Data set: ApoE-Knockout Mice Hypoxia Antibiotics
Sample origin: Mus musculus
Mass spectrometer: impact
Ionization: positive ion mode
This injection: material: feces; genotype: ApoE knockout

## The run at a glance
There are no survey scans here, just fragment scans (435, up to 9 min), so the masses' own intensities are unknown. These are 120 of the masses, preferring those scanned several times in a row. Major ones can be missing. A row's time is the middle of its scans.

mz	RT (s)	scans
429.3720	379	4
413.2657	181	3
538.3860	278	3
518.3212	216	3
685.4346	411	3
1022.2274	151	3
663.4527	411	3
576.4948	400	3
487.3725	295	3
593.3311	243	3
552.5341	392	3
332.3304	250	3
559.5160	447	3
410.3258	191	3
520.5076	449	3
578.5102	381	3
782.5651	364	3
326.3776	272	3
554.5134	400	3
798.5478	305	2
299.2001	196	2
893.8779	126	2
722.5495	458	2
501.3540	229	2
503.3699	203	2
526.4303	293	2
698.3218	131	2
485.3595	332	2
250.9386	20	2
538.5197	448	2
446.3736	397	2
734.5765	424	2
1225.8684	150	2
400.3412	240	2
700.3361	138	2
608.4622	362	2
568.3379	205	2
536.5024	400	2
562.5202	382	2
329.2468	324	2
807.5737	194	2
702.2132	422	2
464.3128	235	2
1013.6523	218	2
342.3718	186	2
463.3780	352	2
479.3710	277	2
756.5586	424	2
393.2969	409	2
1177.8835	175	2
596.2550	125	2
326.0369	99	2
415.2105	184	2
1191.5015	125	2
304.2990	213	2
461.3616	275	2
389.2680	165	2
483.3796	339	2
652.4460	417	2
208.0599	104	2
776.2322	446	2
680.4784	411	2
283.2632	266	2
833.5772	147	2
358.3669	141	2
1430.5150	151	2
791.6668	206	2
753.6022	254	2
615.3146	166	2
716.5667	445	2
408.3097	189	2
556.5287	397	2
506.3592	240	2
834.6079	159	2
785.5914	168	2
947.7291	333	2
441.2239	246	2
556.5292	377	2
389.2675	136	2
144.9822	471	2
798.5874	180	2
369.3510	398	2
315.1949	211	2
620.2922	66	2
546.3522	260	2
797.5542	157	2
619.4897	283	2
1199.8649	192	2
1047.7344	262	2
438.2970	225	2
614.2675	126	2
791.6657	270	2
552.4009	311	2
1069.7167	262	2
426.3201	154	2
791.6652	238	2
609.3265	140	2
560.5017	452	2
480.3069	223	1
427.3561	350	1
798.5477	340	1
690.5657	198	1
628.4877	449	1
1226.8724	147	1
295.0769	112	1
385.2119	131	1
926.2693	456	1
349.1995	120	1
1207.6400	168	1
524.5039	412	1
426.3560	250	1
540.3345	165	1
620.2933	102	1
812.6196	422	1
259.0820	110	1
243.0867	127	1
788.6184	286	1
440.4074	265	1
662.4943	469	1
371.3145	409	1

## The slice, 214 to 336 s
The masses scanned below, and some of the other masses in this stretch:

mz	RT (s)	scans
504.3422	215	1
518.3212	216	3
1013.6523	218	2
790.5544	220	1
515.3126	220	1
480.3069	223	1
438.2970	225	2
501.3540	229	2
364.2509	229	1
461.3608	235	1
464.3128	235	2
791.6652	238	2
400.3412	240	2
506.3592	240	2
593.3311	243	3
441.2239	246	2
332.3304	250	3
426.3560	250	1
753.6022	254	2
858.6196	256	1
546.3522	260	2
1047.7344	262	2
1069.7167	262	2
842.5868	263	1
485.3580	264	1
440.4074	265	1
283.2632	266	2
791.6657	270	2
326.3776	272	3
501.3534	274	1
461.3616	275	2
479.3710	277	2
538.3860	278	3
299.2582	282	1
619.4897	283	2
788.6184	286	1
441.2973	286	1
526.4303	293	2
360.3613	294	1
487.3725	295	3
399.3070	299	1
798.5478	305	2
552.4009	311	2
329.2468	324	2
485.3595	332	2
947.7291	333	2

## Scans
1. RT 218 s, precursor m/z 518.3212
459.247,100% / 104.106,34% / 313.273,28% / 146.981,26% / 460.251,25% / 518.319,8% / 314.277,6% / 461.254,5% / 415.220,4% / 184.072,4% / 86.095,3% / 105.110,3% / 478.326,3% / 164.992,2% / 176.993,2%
Tentative: LPC 16:0 (C24H50NO7P, [M+Na]+). The spectrum gives chain length, not branching or attachment site. (lysophosphatidylcholine).
Peak assignments:
  518.319 C24H50NNaO7P+ precursor
  459.247 C21H41NaO7P+
  415.220 C19H37NaO6P+
  313.273 C19H37O3+
  146.981 C2H5NaO4P+
  104.106 C5H14NO+
  86.095 C5H12N+

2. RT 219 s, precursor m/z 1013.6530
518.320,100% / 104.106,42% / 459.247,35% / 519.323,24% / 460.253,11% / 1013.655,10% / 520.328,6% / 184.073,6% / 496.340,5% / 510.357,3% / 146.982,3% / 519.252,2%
Comes out with scan 1, and together they fit one molecule, C24H50NO7P, as [M+Na]+ there and [2M+Na]+ here. The ion is then C48H100N2NaO14P2+.
Peak assignments:
  1013.655 C48H100N2NaO14P2+ precursor
  104.106 C5H14NO+

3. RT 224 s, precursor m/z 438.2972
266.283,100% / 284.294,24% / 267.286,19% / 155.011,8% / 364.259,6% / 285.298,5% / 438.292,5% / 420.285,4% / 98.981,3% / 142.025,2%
Likely formula C21H44NO6P ([M+H]+, ion C21H45NO6P+). (p = 0.98).
Peak assignments:
  438.292 C21H45NO6P+ precursor
  420.285 C21H43NO5P+
  364.259 C18H39NO4P+
  284.294 C18H38NO+
  266.283 C18H36N+

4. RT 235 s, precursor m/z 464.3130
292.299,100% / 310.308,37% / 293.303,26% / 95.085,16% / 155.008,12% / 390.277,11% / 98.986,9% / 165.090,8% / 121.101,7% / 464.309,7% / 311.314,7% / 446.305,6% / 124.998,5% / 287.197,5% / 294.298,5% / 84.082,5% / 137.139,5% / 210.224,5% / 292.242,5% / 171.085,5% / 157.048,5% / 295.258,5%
Likely formula C23H46NO6P ([M+H]+, ion C23H47NO6P+). (p = 0.92).
Possible structures for C23H46NO6P [M+H]+ (probability):
  CCCCCC=CCC=CCCCCCCCCNCCOP(=O)(O)OCC(O)CO (in silico), p=0.14
  none of these, p=0.86
Peak assignments:
  464.309 C23H47NO6P+ precursor
  390.277 C20H41NO4P+
  292.299 C20H38N+
  165.090 C10H13O2+
  121.101 C9H13+
  95.085 C7H11+

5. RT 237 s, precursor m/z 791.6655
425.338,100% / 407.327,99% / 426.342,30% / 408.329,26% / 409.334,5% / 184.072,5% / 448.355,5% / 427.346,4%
Ion formula C54H88NaO2+; adduct and structure open. (p = 0.97). Likely class: Steroids and steroid derivatives.
Peak assignments:
  407.327 C27H44NaO+

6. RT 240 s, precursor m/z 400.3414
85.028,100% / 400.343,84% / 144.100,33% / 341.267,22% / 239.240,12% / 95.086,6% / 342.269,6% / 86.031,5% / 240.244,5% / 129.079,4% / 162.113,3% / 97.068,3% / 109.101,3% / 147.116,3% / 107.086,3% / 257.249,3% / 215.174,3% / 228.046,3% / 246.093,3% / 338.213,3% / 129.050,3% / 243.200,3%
CAR 16:0, C23H45NO4, [M+H]+; acylcarnitine by its class-specific fragments.
Peak assignments:
  400.343 C23H46NO4+ precursor
  341.267 C20H37O4+
  144.100 C7H14NO2+
  95.086 C7H11+
  85.028 C4H5O2+

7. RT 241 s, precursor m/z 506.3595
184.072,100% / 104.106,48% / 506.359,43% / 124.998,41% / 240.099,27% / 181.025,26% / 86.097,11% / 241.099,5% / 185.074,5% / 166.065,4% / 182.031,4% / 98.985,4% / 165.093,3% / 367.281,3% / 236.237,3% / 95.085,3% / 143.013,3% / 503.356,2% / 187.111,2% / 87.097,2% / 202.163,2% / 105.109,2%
[M+H]+ of LPC O-18:2, C26H52NO6P. (p = 0.93).
Peak assignments:
  506.359 C26H53NO6P+ precursor
  240.099 C8H19NO5P+
  184.072 C5H15NO4P+
  181.025 C5H10O5P+
  166.065 C12H8N+
  104.106 C5H14NO+
  86.097 C5H12N+

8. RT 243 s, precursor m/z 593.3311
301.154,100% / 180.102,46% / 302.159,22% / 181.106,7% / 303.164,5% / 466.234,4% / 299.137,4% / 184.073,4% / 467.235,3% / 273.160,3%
Likely formula C33H44N4O6 ([M+H]+, ion C33H45N4O6+). (p = 0.98). Likely class: Tetrapyrroles and derivatives.
Possible structures for C33H44N4O6 [M+H]+ (probability):
  Urobilinogen, CCC1=C(C)C(Cc2[nH]c(Cc3[nH]c(CC4NC(=O)C(C)=C4CC)c(C)c3CCC(=O)O)c(CCC(=O)O)c2C)NC1=O, p=0.45
  none of these, p=0.55
Peak assignments:
  301.154 C17H21N2O3+
  299.137 C17H19N2O3+
  180.102 C10H14NO2+

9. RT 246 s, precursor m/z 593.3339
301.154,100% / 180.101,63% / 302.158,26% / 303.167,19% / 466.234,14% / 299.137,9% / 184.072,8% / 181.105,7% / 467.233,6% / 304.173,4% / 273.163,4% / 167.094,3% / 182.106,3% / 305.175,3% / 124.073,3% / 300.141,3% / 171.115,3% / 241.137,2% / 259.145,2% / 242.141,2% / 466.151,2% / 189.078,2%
Likely formula C33H44N4O6 ([M+H]+, ion C33H45N4O6+). (p = 0.94). Likely class: Tetrapyrroles and derivatives.
Possible structures for C33H44N4O6 [M+H]+ (probability):
  Urobilinogen, CCC1=C(C)C(Cc2[nH]c(Cc3[nH]c(CC4NC(=O)C(C)=C4CC)c(C)c3CCC(=O)O)c(CCC(=O)O)c2C)NC1=O, p=0.45
  none of these, p=0.55
Peak assignments:
  466.234 C31H32NO3+
  304.173 C14H26NO6+
  301.154 C17H21N2O3+
  299.137 C17H19N2O3+
  180.101 C10H14NO2+

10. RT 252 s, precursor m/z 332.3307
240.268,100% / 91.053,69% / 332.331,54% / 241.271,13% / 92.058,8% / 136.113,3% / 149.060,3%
Ion formula C23H42N+; adduct and structure open. (p = 1.00). Likely class: Benzene and substituted derivatives.
Peak assignments:
  332.331 C23H42N+ precursor
  240.268 C16H34N+
  91.053 C7H7+

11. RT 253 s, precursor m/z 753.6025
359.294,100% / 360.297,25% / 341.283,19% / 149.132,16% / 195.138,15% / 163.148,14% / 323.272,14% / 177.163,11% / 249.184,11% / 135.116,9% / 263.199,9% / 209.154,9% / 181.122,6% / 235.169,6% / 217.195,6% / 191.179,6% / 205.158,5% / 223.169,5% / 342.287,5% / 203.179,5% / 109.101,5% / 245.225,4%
Ion formula C48H81O6+; adduct and structure open. (p = 1.00). Likely class: Steroids and steroid derivatives.
Peak assignments:
  359.294 C24H39O2+
  341.283 C24H37O+
  323.272 C24H35+
  263.199 C17H27O2+
  249.184 C16H25O2+
  245.225 C18H29+
  235.169 C15H23O2+
  223.169 C14H23O2+
  217.195 C16H25+
  209.154 C13H21O2+
  205.158 C14H21O+
  203.179 C15H23+
  195.138 C12H19O2+
  191.179 C14H23+
  181.122 C11H17O2+
  177.163 C13H21+
  163.148 C12H19+
  149.132 C11H17+
  135.116 C10H15+
  109.101 C8H13+

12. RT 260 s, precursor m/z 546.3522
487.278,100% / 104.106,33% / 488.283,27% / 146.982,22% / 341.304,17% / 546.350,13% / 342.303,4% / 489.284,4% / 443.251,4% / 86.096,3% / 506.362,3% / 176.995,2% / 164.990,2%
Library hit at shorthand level: LPC 18:0 | C26H54NO7P | [M+Na]+. Class: lysophosphatidylcholine.
Peak assignments:
  546.350 C26H54NNaO7P+ precursor
  487.278 C23H45NaO7P+
  341.304 C21H41O3+
  146.982 C2H5NaO4P+
  104.106 C5H14NO+
  86.096 C5H12N+

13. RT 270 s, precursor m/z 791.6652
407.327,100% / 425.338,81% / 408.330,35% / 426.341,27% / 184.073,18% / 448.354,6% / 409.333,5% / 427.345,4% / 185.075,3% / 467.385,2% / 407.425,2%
Ion formula C54H88NaO2+; adduct and structure open. (p = 0.97).
Peak assignments:
  425.338 C27H46NaO2+
  407.327 C27H44NaO+

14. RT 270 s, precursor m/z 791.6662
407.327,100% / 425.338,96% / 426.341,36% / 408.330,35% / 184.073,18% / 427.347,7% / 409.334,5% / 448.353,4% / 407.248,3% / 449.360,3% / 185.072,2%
Ion formula C54H88NaO2+; adduct and structure open. (p = 0.97).
Peak assignments:
  425.338 C27H46NaO2+

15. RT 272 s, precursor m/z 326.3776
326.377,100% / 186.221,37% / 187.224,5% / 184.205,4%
[M]+ of C22H48N: Didecyl-dimethylammonium, CCCCCCCCCC[N+](C)(C)CCCCCCCCCC, or an isomer much like it. (p = 0.95). Likely class: Organonitrogen compounds.
Possible structures for C22H48N [M]+ (probability):
  Didecyl-dimethylammonium, CCCCCCCCCC[N+](C)(C)CCCCCCCCCC, p=0.48
  none of these, p=0.52
Peak assignments:
  326.377 C22H48N+ precursor
  186.221 C12H28N+
  184.205 C12H26N+

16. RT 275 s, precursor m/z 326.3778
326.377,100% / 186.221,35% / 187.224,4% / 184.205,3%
[M]+ of C22H48N: Didecyl-dimethylammonium, CCCCCCCCCC[N+](C)(C)CCCCCCCCCC, or an isomer much like it. (p = 0.95). Likely class: Organonitrogen compounds.
Possible structures for C22H48N [M]+ (probability):
  Didecyl-dimethylammonium, CCCCCCCCCC[N+](C)(C)CCCCCCCCCC, p=0.48
  none of these, p=0.52
Peak assignments:
  326.377 C22H48N+ precursor
  186.221 C12H28N+
  184.205 C12H26N+

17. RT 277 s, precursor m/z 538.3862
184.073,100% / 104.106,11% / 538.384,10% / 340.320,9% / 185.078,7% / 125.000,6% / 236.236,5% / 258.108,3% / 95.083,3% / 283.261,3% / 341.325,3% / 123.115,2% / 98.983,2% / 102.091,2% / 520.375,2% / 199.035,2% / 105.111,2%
[M+H]+ of LPC 19:0, C27H56NO7P (rule-based lipid annotation).
Peak assignments:
  538.384 C27H57NO7P+ precursor
  340.320 C21H42NO2+
  236.236 C16H30N+
  184.073 C5H15NO4P+
  125.000 C2H6O4P+
  104.106 C5H14NO+

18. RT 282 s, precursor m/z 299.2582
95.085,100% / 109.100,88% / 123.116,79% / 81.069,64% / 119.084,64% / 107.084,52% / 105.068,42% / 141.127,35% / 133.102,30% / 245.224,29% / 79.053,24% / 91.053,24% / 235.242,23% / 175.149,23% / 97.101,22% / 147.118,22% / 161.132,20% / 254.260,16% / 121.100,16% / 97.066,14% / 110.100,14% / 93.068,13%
Tentatively 10-Oxooctadecanoic acid, CCCCCCCCC(=O)CCCCCCCCC(=O)O (C18H34O3, [M+H]+). (p = 0.62). Likely class: Fatty Acyls.
Possible structures for C18H34O3 [M+H]+ (probability):
  10-Oxooctadecanoic acid, CCCCCCCCC(=O)CCCCCCCCC(=O)O, p=0.62
  none of these, p=0.38
Peak assignments:
  245.224 C18H29+
  235.242 C17H31+
  161.132 C12H17+
  141.127 C9H17O+
  123.116 C9H15+
  121.100 C9H13+
  119.084 C9H11+
  109.100 C8H13+
  97.101 C7H13+
  95.085 C7H11+
  81.069 C6H9+

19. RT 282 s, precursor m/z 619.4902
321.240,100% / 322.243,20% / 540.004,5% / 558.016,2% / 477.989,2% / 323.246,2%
Elutes with scan 18, and together they fit one molecule, C18H34O3, as [M+H]+ there and [2M+Na]+ here. The ion is then C36H68NaO6+.

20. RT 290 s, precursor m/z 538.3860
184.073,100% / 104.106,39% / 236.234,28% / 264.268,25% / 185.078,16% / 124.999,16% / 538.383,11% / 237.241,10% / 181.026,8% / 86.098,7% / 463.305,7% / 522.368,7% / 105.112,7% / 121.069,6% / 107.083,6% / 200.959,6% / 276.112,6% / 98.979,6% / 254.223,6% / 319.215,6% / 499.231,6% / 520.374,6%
Lipid: LPC 19:0 (C27H56NO7P, [M+H]+).
Peak assignments:
  538.383 C27H57NO7P+ precursor
  520.374 C27H55NO6P+
  264.268 C18H34N+
  184.073 C5H15NO4P+
  124.999 C2H6O4P+
  104.106 C5H14NO+

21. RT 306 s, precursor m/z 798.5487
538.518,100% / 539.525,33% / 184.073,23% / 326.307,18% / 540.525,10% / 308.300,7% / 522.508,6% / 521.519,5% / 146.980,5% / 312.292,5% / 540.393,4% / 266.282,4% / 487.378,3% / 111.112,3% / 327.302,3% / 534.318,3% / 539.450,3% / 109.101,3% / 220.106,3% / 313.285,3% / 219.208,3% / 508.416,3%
Likely formula C40H80NO12P ([M+H]+, ion C40H81NO12P+). (p = 0.90). Likely class: Sphingolipids.
Peak assignments:
  538.518 C34H68NO3+
  184.073 C5H15NO4P+

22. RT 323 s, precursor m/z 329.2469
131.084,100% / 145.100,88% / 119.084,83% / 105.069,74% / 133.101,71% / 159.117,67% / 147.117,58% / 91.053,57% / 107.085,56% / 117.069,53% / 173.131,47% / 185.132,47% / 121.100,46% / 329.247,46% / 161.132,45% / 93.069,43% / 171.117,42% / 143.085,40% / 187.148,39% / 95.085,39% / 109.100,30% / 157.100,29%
Ion formula C22H33O2+; adduct and structure open. (p = 1.00).
Peak assignments:
  329.247 C22H33O2+ precursor
  185.132 C14H17+
  173.131 C13H17+
  171.117 C13H15+
  161.132 C12H17+
  159.117 C12H15+
  157.100 C12H13+
  147.117 C11H15+
  145.100 C11H13+
  143.085 C11H11+
  133.101 C10H13+
  131.084 C10H11+
  121.100 C9H13+
  119.084 C9H11+
  117.069 C9H9+
  109.100 C8H13+
  107.085 C8H11+
  105.069 C8H9+
  95.085 C7H11+
  93.069 C7H9+
  91.053 C7H7+

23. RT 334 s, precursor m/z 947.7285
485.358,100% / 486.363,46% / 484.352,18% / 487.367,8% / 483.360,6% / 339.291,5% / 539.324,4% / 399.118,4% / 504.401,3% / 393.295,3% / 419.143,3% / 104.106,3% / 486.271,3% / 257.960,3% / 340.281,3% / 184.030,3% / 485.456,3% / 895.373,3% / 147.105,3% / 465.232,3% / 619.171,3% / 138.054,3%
Best ion formula, uncertain: C58H100NaO8+. This ion alone may not settle the call. (p = 0.67).
Peak assignments:
  485.358 C29H50NaO4+

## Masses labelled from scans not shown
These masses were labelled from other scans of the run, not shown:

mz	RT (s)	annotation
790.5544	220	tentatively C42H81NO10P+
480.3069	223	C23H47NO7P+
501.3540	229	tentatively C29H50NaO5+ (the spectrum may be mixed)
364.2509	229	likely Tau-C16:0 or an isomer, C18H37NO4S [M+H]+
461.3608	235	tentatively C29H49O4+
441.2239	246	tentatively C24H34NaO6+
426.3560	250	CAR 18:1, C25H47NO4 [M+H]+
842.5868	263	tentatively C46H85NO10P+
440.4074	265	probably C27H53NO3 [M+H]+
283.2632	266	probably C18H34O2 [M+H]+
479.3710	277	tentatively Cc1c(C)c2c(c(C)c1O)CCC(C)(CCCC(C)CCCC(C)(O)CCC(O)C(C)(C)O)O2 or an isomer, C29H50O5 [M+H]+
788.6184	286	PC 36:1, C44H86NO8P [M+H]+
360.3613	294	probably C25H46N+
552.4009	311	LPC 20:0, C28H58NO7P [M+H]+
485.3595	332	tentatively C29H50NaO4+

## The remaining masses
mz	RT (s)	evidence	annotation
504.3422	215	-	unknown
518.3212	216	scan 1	tentatively LPC 16:0 or an isomer, C24H50NO7P [M+Na]+
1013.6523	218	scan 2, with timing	probably [2M+Na]+ of the molecule that gives 518.3212 (tentatively LPC 16:0 or an isomer)
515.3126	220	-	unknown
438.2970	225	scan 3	probably C21H44NO6P [M+H]+
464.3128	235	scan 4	probably C23H46NO6P [M+H]+
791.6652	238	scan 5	C54H88NaO2+
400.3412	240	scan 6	CAR 16:0, C23H45NO4 [M+H]+
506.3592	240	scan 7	LPC O-18:2, C26H52NO6P [M+H]+
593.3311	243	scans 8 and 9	probably C33H44N4O6 [M+H]+
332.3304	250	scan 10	C23H42N+
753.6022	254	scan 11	C48H81O6+
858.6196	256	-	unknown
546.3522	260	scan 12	putatively LPC 18:0, C26H54NO7P [M+Na]+
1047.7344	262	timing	probably [2M+H]+ of the molecule that gives 546.3522 (putatively LPC 18:0)
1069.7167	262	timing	probably [2M+Na]+ of the molecule that gives 546.3522 (putatively LPC 18:0)
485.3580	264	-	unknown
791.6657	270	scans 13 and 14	C54H88NaO2+
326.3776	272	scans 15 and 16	Didecyl-dimethylammonium or an isomer, C22H48N [M]+, usually a lab contaminant
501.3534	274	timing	probably [M+Na]+ of the molecule that gives 479.3710 (C29H50O5)
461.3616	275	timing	probably [M+H-H2O]+ of the molecule that gives 479.3710 (C29H50O5)
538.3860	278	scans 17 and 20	LPC 19:0, C27H56NO7P [M+H]+
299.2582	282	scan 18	tentatively 10-Oxooctadecanoic acid, C18H34O3 [M+H]+
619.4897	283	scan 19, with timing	probably [2M+Na]+ of the molecule that gives 299.2582 (tentatively 10-Oxooctadecanoic acid)
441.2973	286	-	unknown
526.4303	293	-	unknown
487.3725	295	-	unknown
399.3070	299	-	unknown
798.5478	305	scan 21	probably C40H80NO12P [M+H]+
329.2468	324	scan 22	C22H33O2+
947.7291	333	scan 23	tentatively C58H100NaO8+

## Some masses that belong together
- At 216 s, 2 masses probably come from one molecule, tentatively LPC 16:0 or an isomer (C24H50NO7P): 518.3212 [M+Na]+ and 1013.6523 [2M+Na]+.
- At 260 s, 3 masses probably come from one molecule, putatively LPC 18:0 (C26H54NO7P): 546.3522 [M+Na]+, 1047.7344 [2M+H]+ and 1069.7167 [2M+Na]+.
- At 277 s, 3 masses probably come from one molecule, tentatively Cc1c(C)c2c(c(C)c1O)CCC(C)(CCCC(C)CCCC(C)(O)CCC(O)C(C)(C)O)O2 or an isomer (C29H50O5): 479.3710 [M+H]+, 501.3534 [M+Na]+ and 461.3616 [M+H-H2O]+.
- At 282 s, 2 masses probably come from one molecule, tentatively 10-Oxooctadecanoic acid (C18H34O3): 299.2582 [M+H]+ and 619.4897 [2M+Na]+.